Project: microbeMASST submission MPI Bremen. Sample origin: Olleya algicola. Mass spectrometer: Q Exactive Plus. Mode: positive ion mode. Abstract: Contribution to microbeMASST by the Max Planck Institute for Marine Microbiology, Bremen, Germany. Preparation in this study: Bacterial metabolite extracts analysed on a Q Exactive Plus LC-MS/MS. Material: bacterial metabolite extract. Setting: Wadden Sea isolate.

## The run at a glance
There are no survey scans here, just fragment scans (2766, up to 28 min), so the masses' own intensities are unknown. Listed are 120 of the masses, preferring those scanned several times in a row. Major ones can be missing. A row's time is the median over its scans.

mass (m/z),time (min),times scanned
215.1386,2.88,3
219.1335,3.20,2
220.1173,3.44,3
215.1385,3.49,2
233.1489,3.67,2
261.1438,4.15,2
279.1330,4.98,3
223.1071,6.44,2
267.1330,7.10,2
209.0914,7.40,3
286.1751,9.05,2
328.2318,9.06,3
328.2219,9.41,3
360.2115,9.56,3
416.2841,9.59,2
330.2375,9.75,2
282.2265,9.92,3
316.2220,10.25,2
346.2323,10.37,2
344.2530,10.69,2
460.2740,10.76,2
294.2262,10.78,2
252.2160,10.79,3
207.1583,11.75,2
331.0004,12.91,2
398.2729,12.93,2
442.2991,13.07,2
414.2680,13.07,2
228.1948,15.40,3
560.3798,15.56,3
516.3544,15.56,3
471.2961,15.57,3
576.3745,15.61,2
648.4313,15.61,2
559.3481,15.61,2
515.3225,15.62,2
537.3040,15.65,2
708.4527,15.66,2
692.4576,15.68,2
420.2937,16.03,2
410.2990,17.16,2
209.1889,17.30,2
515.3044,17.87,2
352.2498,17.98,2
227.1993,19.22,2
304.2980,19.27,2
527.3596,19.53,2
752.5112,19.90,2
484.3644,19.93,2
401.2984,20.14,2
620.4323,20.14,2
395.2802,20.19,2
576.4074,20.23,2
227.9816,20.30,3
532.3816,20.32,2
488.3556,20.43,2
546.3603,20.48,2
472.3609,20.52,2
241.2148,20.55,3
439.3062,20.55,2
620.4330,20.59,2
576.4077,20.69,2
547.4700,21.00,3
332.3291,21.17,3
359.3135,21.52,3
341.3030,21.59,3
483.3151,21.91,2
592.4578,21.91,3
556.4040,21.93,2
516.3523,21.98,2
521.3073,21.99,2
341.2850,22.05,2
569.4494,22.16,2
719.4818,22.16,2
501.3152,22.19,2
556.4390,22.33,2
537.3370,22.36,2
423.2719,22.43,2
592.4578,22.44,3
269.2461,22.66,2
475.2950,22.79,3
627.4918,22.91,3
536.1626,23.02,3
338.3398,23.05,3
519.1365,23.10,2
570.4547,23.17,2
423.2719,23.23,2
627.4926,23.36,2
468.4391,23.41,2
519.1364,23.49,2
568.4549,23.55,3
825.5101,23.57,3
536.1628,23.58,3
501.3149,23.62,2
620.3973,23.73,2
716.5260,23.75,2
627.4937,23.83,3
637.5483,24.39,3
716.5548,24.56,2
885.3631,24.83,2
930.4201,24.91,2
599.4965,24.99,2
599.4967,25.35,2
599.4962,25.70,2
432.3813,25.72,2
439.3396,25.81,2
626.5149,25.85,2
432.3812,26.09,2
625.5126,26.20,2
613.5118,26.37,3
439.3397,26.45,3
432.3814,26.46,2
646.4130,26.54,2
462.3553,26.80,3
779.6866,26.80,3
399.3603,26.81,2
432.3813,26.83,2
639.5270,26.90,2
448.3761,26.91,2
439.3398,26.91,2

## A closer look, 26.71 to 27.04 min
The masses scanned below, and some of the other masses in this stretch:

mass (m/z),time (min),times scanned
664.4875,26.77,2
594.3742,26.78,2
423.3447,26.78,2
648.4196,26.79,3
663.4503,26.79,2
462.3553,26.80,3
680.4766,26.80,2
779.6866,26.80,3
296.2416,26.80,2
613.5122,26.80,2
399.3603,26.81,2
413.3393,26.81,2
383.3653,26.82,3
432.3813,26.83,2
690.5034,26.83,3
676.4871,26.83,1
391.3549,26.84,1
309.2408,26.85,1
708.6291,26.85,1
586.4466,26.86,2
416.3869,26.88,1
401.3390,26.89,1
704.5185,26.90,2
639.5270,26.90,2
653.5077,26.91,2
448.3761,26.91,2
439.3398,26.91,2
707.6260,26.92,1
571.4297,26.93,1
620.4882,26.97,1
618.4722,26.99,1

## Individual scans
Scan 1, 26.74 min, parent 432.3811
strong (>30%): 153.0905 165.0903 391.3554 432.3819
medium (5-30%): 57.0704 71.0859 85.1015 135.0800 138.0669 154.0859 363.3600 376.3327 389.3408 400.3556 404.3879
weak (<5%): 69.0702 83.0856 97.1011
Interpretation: Best ion formula, uncertain: C28H50NO2+.
Annotated peaks: 57.0704 C4H9+; 69.0702 C5H9+; 71.0859 C5H11+; 85.1015 C6H13+; 97.1011 C7H13+; 135.0800 C9H11O+; 138.0669 C8H10O2+•; 153.0905 C9H13O2+; 154.0859 C8H12NO2+; 165.0903 C10H13O2+; 363.3600 C25H47O+; 389.3408 C26H45O2+; 391.3554 C26H47O2+; 400.3556 C27H46NO+; 404.3879 C27H50NO+; 432.3819 C28H50NO2+ (precursor)

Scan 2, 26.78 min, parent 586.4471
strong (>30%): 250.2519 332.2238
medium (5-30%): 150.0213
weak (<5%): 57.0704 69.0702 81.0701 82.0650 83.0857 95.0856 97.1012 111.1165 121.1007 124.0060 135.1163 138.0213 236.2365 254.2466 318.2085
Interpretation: The ion is C33H64NO5S+.
Structure candidates, most likely first: CC(C)CCCCCCCCCC=CC(O)C(CS(=O)(=O)O)NC(=O)C(O)CCCCCCCCCCCC(C)C as [M+H-H2O]+ (in silico) 17%; CCCCCCC=CCCCCCCCC(=O)NC(CS(=O)(=O)O)C(O)C=CCCCCCCCCCCCC as [M+H]+ 6%; not listed 77%
Annotated peaks: 150.0213 C4H8NO3S+; 250.2519 C17H32N+; 332.2238 C17H34NO3S+

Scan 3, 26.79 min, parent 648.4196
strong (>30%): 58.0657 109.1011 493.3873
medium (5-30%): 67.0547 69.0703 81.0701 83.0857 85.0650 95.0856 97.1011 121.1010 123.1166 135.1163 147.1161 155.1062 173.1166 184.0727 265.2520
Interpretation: C33H63NO9P+; most likely C33H62NO9P as [M+H]+. No structure assigned. Class: Glycerophospholipids.
Structure candidates for C33H62NO9P [M+H]+, most likely first: CCCCCCCCC=CCCCCCCCC(=O)OCC(COP(=O)(O)OCCNC)OC(=O)CCCCCCCC=O (in silico) 15%; not listed 85%
Annotated peaks: 58.0657 C3H8N+; 67.0547 C5H7+; 69.0703 C5H9+; 81.0701 C6H9+; 83.0857 C6H11+; 85.0650 C5H9O+; 95.0856 C7H11+; 97.1011 C7H13+; 109.1011 C8H13+; 121.1010 C9H13+; 123.1166 C9H15+; 135.1163 C10H15+; 147.1161 C11H15+; 155.1062 C9H15O2+; 173.1166 C9H17O3+; 184.0727 C5H15NO4P+; 265.2520 C18H33O+; 493.3873 C30H53O5+

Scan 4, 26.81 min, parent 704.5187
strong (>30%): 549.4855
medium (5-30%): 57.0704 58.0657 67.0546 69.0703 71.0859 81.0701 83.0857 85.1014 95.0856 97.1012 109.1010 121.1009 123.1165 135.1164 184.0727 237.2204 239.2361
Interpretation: C38H75NO8P+; most likely C38H74NO8P as [M+H]+. No structure assigned. Class: Glycerophospholipids.
Structure candidates for C38H74NO8P [M+H]+, most likely first: CCCCCCC=CCCCCCCCC(=O)OC(COC(=O)CCCCCCCCCCCCCCC)COP(=O)(O)OCCNC 45%; CCCCC=CCCCCCCCC(=O)OC(COC(=O)CCCCCCCCCCCCCCCCC)COP(=O)(O)OCCNC 3%; not listed 52%
Annotated peaks: 57.0704 C4H9+; 58.0657 C3H8N+; 67.0546 C5H7+; 69.0703 C5H9+; 71.0859 C5H11+; 81.0701 C6H9+; 83.0857 C6H11+; 85.1014 C6H13+; 95.0856 C7H11+; 97.1012 C7H13+; 109.1010 C8H13+; 121.1009 C9H13+; 123.1165 C9H15+; 135.1164 C10H15+; 184.0727 C5H15NO4P+; 237.2204 C16H29O+; 239.2361 C16H31O+; 549.4855 C35H65O4+

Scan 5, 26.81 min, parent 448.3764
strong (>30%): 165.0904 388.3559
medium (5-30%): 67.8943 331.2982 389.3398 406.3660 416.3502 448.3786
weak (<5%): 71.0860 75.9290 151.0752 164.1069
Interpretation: C28H50NO3+; most likely C28H49NO3 as [M+H]+. No structure assigned.
Structure candidates for C28H49NO3 [M+H]+, most likely first: N-[2-(3,4-dimethoxyphenyl)ethyl]octadecanamide, CCCCCCCCCCCCCCCCCC(=O)NCCc1ccc(OC)c(OC)c1 40%; not listed 60%
Annotated peaks: 71.0860 C5H11+; 164.1069 C10H14NO+; 165.0904 C10H13O2+; 331.2982 C23H39O+; 388.3559 C26H46NO+; 389.3398 C26H45O2+; 406.3660 C26H48NO2+; 416.3502 C27H46NO2+; 448.3786 C28H50NO3+ (precursor)

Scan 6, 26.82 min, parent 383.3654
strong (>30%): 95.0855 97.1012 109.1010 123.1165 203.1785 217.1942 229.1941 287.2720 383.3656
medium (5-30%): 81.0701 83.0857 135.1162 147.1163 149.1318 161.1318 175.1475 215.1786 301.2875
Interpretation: The ion is C28H47+.
Annotated peaks: 81.0701 C6H9+; 83.0857 C6H11+; 95.0855 C7H11+; 97.1012 C7H13+; 109.1010 C8H13+; 123.1165 C9H15+; 135.1162 C10H15+; 147.1163 C11H15+; 149.1318 C11H17+; 161.1318 C12H17+; 175.1475 C13H19+; 203.1785 C15H23+; 215.1786 C16H23+; 217.1942 C16H25+; 229.1941 C17H25+; 287.2720 C21H35+; 301.2875 C22H37+; 383.3656 C28H47+ (precursor)

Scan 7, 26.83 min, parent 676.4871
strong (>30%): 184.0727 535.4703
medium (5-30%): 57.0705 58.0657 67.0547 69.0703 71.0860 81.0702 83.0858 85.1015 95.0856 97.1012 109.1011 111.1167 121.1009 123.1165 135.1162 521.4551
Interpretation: The ion is C36H71NO8P+.
Annotated peaks: 57.0705 C4H9+; 58.0657 C3H8N+; 67.0547 C5H7+; 69.0703 C5H9+; 71.0860 C5H11+; 81.0702 C6H9+; 83.0858 C6H11+; 85.1015 C6H13+; 95.0856 C7H11+; 97.1012 C7H13+; 109.1011 C8H13+; 111.1167 C8H15+; 121.1009 C9H13+; 123.1165 C9H15+; 135.1162 C10H15+; 184.0727 C5H15NO4P+; 521.4551 C33H61O4+; 535.4703 C34H63O4+

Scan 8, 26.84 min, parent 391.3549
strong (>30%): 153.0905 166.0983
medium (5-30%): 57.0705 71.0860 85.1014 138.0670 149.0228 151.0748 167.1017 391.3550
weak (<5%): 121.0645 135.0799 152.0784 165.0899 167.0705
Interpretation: C26H47O2+; most likely C26H46O2 as [M+H]+. No structure assigned.
Structure candidates for C26H46O2 [M+H]+, most likely first: CCCCCCCCCCCCCCCCCc1cc(OC)c(C)c(OC)c1 (in silico) 9%; 1,4-dimethoxy-2,3-di(nonyl)benzene, CCCCCCCCCc1c(OC)ccc(OC)c1CCCCCCCCC 3%; not listed 88%
Annotated peaks: 57.0705 C4H9+; 71.0860 C5H11+; 85.1014 C6H13+; 138.0670 C8H10O2+•; 151.0748 C9H11O2+; 153.0905 C9H13O2+; 166.0983 C10H14O2+•; 391.3550 C26H47O2+ (precursor)

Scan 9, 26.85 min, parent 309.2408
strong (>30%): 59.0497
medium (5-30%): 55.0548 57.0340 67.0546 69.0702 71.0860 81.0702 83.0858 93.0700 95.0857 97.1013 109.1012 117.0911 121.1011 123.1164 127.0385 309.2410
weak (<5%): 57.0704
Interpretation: The ion is C19H33O3+.
Annotated peaks: 55.0548 C4H7+; 57.0340 C3H5O+; 57.0704 C4H9+; 59.0497 C3H7O+; 67.0546 C5H7+; 69.0702 C5H9+; 71.0860 C5H11+; 81.0702 C6H9+; 83.0858 C6H11+; 93.0700 C7H9+; 95.0857 C7H11+; 97.1013 C7H13+; 109.1012 C8H13+; 117.0911 C6H13O2+; 121.1011 C9H13+; 123.1164 C9H15+; 127.0385 C6H7O3+; 309.2410 C19H33O3+ (precursor)

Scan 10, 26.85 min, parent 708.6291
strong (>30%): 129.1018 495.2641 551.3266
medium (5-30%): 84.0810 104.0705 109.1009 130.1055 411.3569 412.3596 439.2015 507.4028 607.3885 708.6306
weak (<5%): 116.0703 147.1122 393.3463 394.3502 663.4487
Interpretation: Best ion formula, uncertain: C43H83N2O5+. The selected precursor is its M+1 isotope peak.

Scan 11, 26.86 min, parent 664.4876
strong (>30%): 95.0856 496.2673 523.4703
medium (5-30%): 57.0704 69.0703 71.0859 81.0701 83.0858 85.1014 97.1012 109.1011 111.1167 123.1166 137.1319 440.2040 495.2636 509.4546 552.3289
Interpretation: Lipid: PE 30:0 (C35H70NO8P, [M+H]+).
Annotated peaks: 57.0704 C4H9+; 69.0703 C5H9+; 71.0859 C5H11+; 81.0701 C6H9+; 83.0858 C6H11+; 85.1014 C6H13+; 95.0856 C7H11+; 97.1012 C7H13+; 109.1011 C8H13+; 111.1167 C8H15+; 123.1166 C9H15+; 137.1319 C10H17+; 509.4546 C32H61O4+; 523.4703 C33H63O4+

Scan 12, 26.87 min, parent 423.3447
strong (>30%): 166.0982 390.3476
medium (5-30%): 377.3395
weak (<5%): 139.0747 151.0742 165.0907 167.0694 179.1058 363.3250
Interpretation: Best ion formula, uncertain: C26H47O4+.
Annotated peaks: 166.0982 C10H14O2+•; 377.3395 C25H45O2+

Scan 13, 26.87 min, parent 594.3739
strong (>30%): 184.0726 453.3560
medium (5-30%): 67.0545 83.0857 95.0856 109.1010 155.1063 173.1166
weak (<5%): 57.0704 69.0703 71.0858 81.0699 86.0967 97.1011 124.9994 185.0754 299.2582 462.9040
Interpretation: The ion is C29H57NO9P+.
Annotated peaks: 67.0545 C5H7+; 83.0857 C6H11+; 95.0856 C7H11+; 109.1010 C8H13+; 155.1063 C9H15O2+; 173.1166 C9H17O3+; 184.0726 C5H15NO4P+; 453.3560 C27H49O5+

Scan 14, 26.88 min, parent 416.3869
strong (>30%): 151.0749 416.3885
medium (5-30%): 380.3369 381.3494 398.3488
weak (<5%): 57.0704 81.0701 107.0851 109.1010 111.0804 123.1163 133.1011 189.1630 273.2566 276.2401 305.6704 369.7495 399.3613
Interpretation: The ion is C28H50NO+. This ion alone may not settle the call.

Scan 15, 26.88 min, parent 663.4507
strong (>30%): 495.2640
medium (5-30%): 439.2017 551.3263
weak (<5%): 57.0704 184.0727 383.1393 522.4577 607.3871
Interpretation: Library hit: Tris(2,4-di-tert-butylphenyl)phosphate; C42H63O4P; [M+H]+; CC(C)(C)c1ccc(OP(=O)(Oc2ccc(C(C)(C)C)cc2C(C)(C)C)Oc2ccc(C(C)(C)C)cc2C(C)(C)C)c(C(C)(C)C)c1.
Annotated peaks: 383.1393 C22H24O4P+; 439.2017 C26H32O4P+; 495.2640 C30H40O4P+; 551.3263 C34H48O4P+; 607.3871 C38H56O4P+

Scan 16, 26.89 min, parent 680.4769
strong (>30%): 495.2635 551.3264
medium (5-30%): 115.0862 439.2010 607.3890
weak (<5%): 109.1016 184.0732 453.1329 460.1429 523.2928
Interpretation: Tentatively Tris(2,4-di-tert-butylphenyl)phosphate, CC(C)(C)c1ccc(OP(=O)(Oc2ccc(C(C)(C)C)cc2C(C)(C)C)Oc2ccc(C(C)(C)C)cc2C(C)(C)C)c(C(C)(C)C)c1 (C42H63O4P, [M+NH4]+).
Structure candidates for C42H63O4P [M+NH4]+, most likely first: Tris(2,4-di-tert-butylphenyl)phosphate, CC(C)(C)c1ccc(OP(=O)(Oc2ccc(C(C)(C)C)cc2C(C)(C)C)Oc2ccc(C(C)(C)C)cc2C(C)(C)C)c(C(C)(C)C)c1 63%; not listed 37%
Annotated peaks: 439.2010 C26H32O4P+; 495.2635 C30H40O4P+; 551.3264 C34H48O4P+; 607.3890 C38H56O4P+

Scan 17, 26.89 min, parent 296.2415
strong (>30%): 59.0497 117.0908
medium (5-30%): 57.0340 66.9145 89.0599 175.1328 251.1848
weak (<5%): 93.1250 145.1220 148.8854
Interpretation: C14H34NO5+; most likely C14H30O5 as [M+NH4]+. No structure assigned.
Structure candidates for C14H30O5 [M+NH4]+, most likely first: CCOCC(C)OCC(C)OCC(C)OCC(C)O 27%; 2-[2-[2-(2-ethoxypropoxy)propoxy]propoxy]propan-1-ol, CCOC(C)COC(C)COC(C)COC(C)CO 8%; CCOCCCOCCCOCCCOCCCO (in silico) 3%; not listed 62%
Annotated peaks: 57.0340 C3H5O+; 59.0497 C3H7O+; 89.0599 C4H9O2+; 117.0908 C6H13O2+; 251.1848 C12H27O5+

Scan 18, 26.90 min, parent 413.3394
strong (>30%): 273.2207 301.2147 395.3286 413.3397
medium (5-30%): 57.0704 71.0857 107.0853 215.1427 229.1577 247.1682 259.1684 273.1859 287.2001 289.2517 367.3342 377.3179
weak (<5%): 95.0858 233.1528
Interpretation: The ion is C28H45O2+.
Annotated peaks: 57.0704 C4H9+; 71.0857 C5H11+; 107.0853 C8H11+; 215.1427 C15H19O+; 229.1577 C16H21O+; 247.1682 C16H23O2+; 259.1684 C17H23O2+; 273.1859 C18H25O2+; 273.2207 C19H29O+; 287.2001 C19H27O2+; 289.2517 C20H33O+; 301.2147 C20H29O2+; 367.3342 C27H43+; 377.3179 C28H41+; 395.3286 C28H43O+; 413.3397 C28H45O2+ (precursor)

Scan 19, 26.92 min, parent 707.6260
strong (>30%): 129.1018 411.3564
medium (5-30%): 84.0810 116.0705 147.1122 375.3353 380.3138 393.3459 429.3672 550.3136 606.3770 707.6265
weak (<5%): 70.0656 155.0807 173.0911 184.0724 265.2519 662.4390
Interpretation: Best ion formula, uncertain: C43H83N2O5+.
Annotated peaks: 70.0656 C4H8N+; 84.0810 C5H10N+; 116.0705 C5H10NO2+; 129.1018 C6H13N2O+; 147.1122 C6H15N2O2+; 155.0807 C7H11N2O2+; 375.3353 C24H43N2O+; 380.3138 C23H42NO3+; 393.3459 C24H45N2O2+; 411.3564 C24H47N2O3+; 429.3672 C24H49N2O4+; 707.6265 C43H83N2O5+ (precursor)

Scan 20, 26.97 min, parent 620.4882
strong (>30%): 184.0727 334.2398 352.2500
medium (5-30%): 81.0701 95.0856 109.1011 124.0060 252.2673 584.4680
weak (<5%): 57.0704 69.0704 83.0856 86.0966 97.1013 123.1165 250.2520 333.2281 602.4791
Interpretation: C34H70NO6S+ fits the precursor's mass; [M+H]+ of C34H69NO6S. Structure not assigned.
Annotated peaks: 69.0704 C5H9+; 81.0701 C6H9+; 95.0856 C7H11+; 109.1011 C8H13+; 124.0060 C2H6NO3S+; 252.2673 C17H34N+; 334.2398 C17H36NO3S+; 352.2500 C17H38NO4S+; 584.4680 C34H66NO4S+; 602.4791 C34H68NO5S+

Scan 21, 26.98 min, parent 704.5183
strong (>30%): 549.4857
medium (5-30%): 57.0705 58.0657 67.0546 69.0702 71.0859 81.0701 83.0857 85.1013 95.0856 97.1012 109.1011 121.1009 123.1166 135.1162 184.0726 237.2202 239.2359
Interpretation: C38H75NO8P+; most likely C38H74NO8P as [M+H]+. No structure assigned.
Structure candidates for C38H74NO8P [M+H]+, most likely first: CCCCCCC=CCCCCCCCC(=O)OC(COC(=O)CCCCCCCCCCCCCCC)COP(=O)(O)OCCNC 45%; CCCCC=CCCCCCCCC(=O)OC(COC(=O)CCCCCCCCCCCCCCCCC)COP(=O)(O)OCCNC 3%; not listed 52%
Annotated peaks: 57.0705 C4H9+; 58.0657 C3H8N+; 67.0546 C5H7+; 69.0702 C5H9+; 71.0859 C5H11+; 81.0701 C6H9+; 83.0857 C6H11+; 85.1013 C6H13+; 95.0856 C7H11+; 97.1012 C7H13+; 109.1011 C8H13+; 121.1009 C9H13+; 123.1166 C9H15+; 135.1162 C10H15+; 184.0726 C5H15NO4P+; 237.2202 C16H29O+; 239.2359 C16H31O+; 549.4857 C35H65O4+

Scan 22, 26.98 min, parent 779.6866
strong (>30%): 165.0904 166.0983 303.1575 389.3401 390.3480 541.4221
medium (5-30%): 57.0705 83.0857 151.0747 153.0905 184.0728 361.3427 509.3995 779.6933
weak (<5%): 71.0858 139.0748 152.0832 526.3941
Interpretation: The ion at 390.3480 would be the monomer if this is a proton-bound dimer. By mass alone: 83.0857 C6H11+, 57.0705 C4H9+.

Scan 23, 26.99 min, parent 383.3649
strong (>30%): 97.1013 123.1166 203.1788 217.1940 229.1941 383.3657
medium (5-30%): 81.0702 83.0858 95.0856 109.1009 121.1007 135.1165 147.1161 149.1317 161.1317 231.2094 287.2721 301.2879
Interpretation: The ion is C28H47+.
Annotated peaks: 81.0702 C6H9+; 83.0858 C6H11+; 95.0856 C7H11+; 97.1013 C7H13+; 109.1009 C8H13+; 121.1007 C9H13+; 123.1166 C9H15+; 135.1165 C10H15+; 147.1161 C11H15+; 149.1317 C11H17+; 161.1317 C12H17+; 203.1788 C15H23+; 217.1940 C16H25+; 229.1941 C17H25+; 231.2094 C17H27+; 287.2721 C21H35+; 301.2879 C22H37+; 383.3657 C28H47+ (precursor)

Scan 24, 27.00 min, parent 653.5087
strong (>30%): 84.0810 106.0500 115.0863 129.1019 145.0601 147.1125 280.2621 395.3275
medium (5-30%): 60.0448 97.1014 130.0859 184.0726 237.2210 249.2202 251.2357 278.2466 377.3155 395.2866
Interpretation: C37H69N2O7+; most likely C37H68N2O7 as [M+H]+. No structure assigned.
Structure candidates for C37H68N2O7 [M+H]+, most likely first: CC(C)CCCCCCCC=CCCC(=O)OC(CCCCCCCCCCCC(C)C)CC(=O)NCC(=O)NC(CO)C(=O)O 12%; not listed 88%
Annotated peaks: 60.0448 C2H6NO+; 84.0810 C5H10N+; 97.1014 C7H13+; 106.0500 C3H8NO3+; 115.0863 C5H11N2O+; 129.1019 C6H13N2O+; 130.0859 C6H12NO2+; 145.0601 C5H9N2O3+; 147.1125 C6H15N2O2+; 237.2210 C16H29O+; 249.2202 C17H29O+; 251.2357 C17H31O+; 278.2466 C18H32NO+; 280.2621 C18H34NO+; 377.3155 C23H41N2O2+; 395.3275 C23H43N2O3+

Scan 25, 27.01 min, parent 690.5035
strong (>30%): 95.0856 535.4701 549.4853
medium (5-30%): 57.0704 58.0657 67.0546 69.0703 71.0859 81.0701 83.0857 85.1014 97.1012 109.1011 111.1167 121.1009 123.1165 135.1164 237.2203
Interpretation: The ion is C37H73NO8P+. Class: Glycerophospholipids.
Annotated peaks: 57.0704 C4H9+; 58.0657 C3H8N+; 67.0546 C5H7+; 69.0703 C5H9+; 71.0859 C5H11+; 81.0701 C6H9+; 83.0857 C6H11+; 85.1014 C6H13+; 95.0856 C7H11+; 97.1012 C7H13+; 109.1011 C8H13+; 111.1167 C8H15+; 121.1009 C9H13+; 123.1165 C9H15+; 135.1164 C10H15+; 237.2203 C16H29O+; 535.4701 C34H63O4+; 549.4853 C35H65O4+

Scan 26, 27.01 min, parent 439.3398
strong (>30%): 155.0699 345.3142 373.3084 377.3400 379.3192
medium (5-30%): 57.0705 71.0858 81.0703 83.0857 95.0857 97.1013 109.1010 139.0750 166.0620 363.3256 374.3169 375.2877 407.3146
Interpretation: C26H47O5+; most likely C26H46O5 as [M+H]+. No structure assigned.
Annotated peaks: 57.0705 C4H9+; 71.0858 C5H11+; 81.0703 C6H9+; 83.0857 C6H11+; 95.0857 C7H11+; 97.1013 C7H13+; 109.1010 C8H13+; 139.0750 C8H11O2+; 155.0699 C8H11O3+; 166.0620 C9H10O3+•; 345.3142 C24H41O+; 363.3256 C24H43O2+; 373.3084 C25H41O2+; 374.3169 C25H42O2+•; 375.2877 C24H39O3+; 377.3400 C25H45O2+; 379.3192 C24H43O3+; 407.3146 C25H43O4+

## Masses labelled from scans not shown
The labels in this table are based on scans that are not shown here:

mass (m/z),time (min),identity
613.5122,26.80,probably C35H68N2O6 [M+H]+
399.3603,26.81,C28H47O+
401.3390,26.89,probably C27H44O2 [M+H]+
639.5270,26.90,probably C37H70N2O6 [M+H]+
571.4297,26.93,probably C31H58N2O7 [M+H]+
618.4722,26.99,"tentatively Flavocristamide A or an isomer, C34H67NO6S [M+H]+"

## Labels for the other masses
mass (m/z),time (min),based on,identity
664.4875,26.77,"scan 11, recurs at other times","PE 30:0, C35H70NO8P [M+H]+ (perhaps background, or a peak's tail)"
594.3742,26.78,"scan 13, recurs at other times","C29H57NO9P+ (perhaps background, or a peak's tail)"
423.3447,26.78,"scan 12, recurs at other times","tentatively C26H47O4+ (perhaps background, or a peak's tail)"
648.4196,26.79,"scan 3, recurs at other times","probably C33H62NO9P [M+H]+ (perhaps background, or a peak's tail)"
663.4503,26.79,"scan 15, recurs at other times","putatively Tris(2,4-di-tert-butylphenyl)phosphate, C42H63O4P [M+H]+, usually a lab contaminant (perhaps background, or a peak's tail)"
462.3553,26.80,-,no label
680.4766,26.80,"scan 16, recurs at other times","tentatively Tris(2,4-di-tert-butylphenyl)phosphate, C42H63O4P [M+NH4]+, usually a lab contaminant (perhaps background, or a peak's tail)"
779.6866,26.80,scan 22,no label
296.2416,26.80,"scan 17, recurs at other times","probably C14H30O5 [M+NH4]+ (perhaps background, or a peak's tail)"
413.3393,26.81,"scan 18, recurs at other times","C28H45O2+ (perhaps background, or a peak's tail)"
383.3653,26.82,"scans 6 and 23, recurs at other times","C28H47+ (perhaps background, or a peak's tail)"
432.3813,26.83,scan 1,tentatively C28H50NO2+
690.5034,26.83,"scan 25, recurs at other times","C37H73NO8P+ (perhaps background, or a peak's tail)"
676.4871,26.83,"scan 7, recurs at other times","C36H71NO8P+ (perhaps background, or a peak's tail)"
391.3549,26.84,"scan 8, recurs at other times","probably C26H46O2 [M+H]+ (perhaps background, or a peak's tail)"
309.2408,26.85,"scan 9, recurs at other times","C19H33O3+ (perhaps background, or a peak's tail)"
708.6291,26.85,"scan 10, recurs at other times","perhaps an isotope peak of C43H83N2O5+ (perhaps background, or a peak's tail)"
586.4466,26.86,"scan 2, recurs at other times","C33H64NO5S+ (perhaps background, or a peak's tail)"
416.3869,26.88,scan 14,probably C28H50NO+
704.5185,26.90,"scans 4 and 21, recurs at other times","probably C38H74NO8P [M+H]+ (perhaps background, or a peak's tail)"
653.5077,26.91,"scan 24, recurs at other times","probably C37H68N2O7 [M+H]+ (perhaps background, or a peak's tail)"
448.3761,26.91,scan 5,probably C28H49NO3 [M+H]+
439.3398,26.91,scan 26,probably C26H46O5 [M+H]+
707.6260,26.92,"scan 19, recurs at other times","tentatively C43H83N2O5+ (perhaps background, or a peak's tail)"
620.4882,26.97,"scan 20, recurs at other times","probably C34H69NO6S [M+H]+ (perhaps background, or a peak's tail)"